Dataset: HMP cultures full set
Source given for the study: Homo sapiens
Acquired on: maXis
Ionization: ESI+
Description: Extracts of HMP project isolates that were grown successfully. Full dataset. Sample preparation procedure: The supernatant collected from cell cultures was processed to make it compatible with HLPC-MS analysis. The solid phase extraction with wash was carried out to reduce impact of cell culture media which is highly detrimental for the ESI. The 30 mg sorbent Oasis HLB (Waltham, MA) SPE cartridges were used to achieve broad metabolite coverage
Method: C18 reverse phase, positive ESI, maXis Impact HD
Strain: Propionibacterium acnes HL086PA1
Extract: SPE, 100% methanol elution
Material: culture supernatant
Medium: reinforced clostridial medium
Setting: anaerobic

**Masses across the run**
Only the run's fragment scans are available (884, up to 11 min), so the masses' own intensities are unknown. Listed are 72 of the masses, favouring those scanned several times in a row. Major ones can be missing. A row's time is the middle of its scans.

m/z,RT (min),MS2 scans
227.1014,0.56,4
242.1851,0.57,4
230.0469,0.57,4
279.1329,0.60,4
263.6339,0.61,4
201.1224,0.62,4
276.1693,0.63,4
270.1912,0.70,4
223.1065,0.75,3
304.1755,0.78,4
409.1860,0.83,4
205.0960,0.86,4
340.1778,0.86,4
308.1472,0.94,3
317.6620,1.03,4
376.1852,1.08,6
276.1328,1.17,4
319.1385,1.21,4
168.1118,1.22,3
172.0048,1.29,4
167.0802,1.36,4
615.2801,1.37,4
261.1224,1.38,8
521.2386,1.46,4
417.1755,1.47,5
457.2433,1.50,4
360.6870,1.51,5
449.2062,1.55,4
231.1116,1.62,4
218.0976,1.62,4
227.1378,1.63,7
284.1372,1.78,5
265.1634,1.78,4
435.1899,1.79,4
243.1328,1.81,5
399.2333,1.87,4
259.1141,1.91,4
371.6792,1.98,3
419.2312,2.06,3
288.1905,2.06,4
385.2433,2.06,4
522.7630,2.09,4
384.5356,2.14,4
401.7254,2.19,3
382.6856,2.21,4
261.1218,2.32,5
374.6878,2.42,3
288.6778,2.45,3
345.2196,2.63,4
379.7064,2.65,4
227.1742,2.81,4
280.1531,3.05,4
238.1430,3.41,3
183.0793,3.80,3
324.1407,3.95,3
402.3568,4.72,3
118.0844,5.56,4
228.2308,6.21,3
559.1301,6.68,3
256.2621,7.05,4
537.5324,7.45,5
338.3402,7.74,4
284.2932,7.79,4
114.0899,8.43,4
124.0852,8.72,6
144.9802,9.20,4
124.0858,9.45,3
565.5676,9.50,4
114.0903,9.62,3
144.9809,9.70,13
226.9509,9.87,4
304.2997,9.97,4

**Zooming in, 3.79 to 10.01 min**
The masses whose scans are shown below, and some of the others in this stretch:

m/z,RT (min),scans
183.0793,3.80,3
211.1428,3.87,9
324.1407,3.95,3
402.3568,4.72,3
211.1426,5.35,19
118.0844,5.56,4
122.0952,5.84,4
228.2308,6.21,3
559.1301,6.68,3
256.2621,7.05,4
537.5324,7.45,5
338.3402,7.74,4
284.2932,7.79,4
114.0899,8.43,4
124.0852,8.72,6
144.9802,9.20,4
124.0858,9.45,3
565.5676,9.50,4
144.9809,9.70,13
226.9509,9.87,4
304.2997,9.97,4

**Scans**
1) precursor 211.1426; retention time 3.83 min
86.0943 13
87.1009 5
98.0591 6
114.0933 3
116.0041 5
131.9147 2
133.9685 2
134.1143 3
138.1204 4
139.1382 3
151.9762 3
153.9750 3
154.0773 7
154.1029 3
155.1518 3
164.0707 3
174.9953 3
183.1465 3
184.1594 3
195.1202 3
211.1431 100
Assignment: Ion formula C11H19N2O2+; adduct and structure open. This scan alone may not settle the call.

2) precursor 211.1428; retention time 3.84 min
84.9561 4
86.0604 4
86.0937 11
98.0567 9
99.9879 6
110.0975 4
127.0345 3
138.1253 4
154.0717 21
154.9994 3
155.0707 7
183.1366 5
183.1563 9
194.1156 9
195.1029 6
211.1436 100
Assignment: Best ion formula, uncertain: C11H19N2O2+. This scan alone may not settle the call.

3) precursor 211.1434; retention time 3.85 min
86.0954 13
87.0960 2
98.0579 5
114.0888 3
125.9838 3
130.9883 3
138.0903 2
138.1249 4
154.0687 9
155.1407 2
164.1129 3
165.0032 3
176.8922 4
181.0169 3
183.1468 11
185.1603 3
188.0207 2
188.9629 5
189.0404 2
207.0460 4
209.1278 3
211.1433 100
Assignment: [M+H]+ of C11H18N2O2; a weak lead is Cyclo(proline-leucine), CC(C)CC1NC(=O)C2CCCN2C1=O or something close to it.

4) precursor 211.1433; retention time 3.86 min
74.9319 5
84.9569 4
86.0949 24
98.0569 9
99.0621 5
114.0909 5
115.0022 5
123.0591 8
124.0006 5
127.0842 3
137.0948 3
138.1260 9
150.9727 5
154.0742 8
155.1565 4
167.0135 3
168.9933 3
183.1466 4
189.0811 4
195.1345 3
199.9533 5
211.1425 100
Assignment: [M+H]+ of C11H18N2O2; a weak lead is Cyclo(proline-leucine), CC(C)CC1NC(=O)C2CCCN2C1=O or something close to it.

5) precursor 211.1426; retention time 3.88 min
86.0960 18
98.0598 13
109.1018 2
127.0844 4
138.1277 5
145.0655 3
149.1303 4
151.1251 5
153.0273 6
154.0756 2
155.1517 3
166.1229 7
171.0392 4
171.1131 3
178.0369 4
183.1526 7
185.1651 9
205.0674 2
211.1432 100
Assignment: Ion formula C11H19N2O2+; adduct and structure open. This scan alone may not settle the call.

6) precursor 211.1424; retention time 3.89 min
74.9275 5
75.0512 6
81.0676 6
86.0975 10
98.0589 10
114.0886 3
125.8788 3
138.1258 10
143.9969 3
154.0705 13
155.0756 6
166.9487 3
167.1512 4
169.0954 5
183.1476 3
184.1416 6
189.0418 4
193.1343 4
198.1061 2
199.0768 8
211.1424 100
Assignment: Ion formula C11H19N2O2+; adduct and structure open. This scan alone may not settle the call.

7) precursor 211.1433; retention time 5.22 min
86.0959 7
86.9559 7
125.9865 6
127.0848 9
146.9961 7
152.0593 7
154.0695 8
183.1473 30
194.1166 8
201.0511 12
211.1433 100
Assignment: C11H19N2O2+; most likely C11H18N2O2 as [M+H]+. No structure assigned.
Peak formulas, by exact mass:
- 211.1433 C11H19N2O2+ precursor
- 194.1166 C11H16NO2+ loss of NH3
- 183.1473 C10H19N2O+ loss of CO
- 127.0848 C6H11N2O+ loss of C5H8O
- 86.0959 C5H12N+
Possible structures for C11H18N2O2 [M+H]+ (probability):
- Cyclo(proline-leucine), CC(C)CC1NC(=O)C2CCCN2C1=O 37%
- something else 63%

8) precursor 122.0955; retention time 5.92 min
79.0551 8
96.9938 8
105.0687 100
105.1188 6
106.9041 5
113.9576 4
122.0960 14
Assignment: Ion formula C8H12N+; adduct and structure open. Class: Benzene and substituted derivatives.
Peak formulas, by exact mass:
- 122.0960 C8H12N+ precursor
- 105.0687 C8H9+ loss of NH3

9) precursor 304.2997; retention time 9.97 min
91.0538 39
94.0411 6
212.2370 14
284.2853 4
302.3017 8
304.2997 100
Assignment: Ion formula C21H38N+; adduct and structure open.
Peak formulas, by exact mass:
- 304.2997 C21H38N+ precursor
- 212.2370 C14H30N+ loss of C7H8
- 91.0538 C7H7+

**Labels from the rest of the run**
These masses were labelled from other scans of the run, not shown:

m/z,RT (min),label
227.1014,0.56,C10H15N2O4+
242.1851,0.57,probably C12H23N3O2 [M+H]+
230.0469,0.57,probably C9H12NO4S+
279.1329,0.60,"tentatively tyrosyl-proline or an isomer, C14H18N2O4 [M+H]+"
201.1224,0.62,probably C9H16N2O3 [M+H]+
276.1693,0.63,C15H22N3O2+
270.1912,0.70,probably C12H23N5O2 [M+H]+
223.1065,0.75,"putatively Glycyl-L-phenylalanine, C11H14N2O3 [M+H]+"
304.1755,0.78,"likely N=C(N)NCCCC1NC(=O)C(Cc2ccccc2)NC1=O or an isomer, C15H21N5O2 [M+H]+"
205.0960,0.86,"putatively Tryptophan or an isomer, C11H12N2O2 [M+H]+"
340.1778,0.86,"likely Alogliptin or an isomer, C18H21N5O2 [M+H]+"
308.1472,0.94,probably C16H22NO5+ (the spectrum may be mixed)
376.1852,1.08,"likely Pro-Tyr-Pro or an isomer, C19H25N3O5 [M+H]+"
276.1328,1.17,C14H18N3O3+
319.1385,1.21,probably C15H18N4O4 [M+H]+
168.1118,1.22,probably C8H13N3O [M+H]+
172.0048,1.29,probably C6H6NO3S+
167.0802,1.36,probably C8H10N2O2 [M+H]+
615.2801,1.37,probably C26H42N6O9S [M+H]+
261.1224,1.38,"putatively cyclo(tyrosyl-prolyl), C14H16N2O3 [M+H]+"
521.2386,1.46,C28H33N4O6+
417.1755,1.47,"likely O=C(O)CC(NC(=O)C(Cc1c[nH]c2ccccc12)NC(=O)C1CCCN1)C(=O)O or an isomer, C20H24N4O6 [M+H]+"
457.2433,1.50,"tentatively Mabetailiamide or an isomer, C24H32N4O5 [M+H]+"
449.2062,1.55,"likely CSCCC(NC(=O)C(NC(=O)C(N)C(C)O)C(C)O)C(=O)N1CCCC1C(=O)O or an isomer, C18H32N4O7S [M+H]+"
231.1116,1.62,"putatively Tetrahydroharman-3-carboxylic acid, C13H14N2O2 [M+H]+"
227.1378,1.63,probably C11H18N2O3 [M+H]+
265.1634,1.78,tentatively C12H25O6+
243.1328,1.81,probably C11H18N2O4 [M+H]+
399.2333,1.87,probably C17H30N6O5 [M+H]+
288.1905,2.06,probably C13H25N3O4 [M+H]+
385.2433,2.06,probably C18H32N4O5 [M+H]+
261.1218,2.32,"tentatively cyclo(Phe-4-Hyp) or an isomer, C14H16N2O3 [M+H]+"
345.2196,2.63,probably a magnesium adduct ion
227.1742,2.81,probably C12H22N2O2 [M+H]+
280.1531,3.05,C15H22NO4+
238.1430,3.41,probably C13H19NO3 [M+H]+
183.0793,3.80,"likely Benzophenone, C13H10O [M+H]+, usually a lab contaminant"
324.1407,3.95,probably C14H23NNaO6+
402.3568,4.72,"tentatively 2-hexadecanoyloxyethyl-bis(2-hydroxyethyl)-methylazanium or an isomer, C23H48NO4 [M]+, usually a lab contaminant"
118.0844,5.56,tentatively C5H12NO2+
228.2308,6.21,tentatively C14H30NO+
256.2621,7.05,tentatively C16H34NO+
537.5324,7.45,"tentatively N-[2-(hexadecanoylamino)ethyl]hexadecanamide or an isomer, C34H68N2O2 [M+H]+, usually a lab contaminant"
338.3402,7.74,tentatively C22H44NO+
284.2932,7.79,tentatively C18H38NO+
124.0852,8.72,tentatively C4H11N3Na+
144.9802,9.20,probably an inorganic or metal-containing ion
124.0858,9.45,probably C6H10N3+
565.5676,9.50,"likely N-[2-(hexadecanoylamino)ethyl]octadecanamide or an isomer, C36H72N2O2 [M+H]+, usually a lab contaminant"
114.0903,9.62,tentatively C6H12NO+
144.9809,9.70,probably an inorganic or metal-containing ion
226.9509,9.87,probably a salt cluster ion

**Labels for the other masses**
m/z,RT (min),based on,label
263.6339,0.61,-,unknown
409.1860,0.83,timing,probably [2M+H]+ of the molecule that gives 205.0960 (putatively Tryptophan or an isomer)
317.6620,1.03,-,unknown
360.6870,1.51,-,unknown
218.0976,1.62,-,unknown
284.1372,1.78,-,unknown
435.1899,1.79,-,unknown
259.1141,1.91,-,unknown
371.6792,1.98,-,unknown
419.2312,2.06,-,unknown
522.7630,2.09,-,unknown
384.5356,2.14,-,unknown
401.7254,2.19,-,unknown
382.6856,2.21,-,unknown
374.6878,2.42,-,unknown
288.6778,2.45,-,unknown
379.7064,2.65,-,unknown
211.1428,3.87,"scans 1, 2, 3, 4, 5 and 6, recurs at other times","tentatively Cyclo(proline-leucine) or an isomer, C11H18N2O2 [M+H]+ (perhaps background, or a peak's tail)"
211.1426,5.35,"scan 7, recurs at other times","probably C11H18N2O2 [M+H]+ (perhaps background, or a peak's tail)"
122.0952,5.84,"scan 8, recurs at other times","C8H12N+ (perhaps background, or a peak's tail)"
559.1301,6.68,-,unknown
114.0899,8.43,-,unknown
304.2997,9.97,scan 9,C21H38N+

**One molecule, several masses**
- At 0.86 min, 2 masses probably come from one molecule, putatively Tryptophan or an isomer (C11H12N2O2): 205.0960 [M+H]+ and 409.1860 [2M+H]+.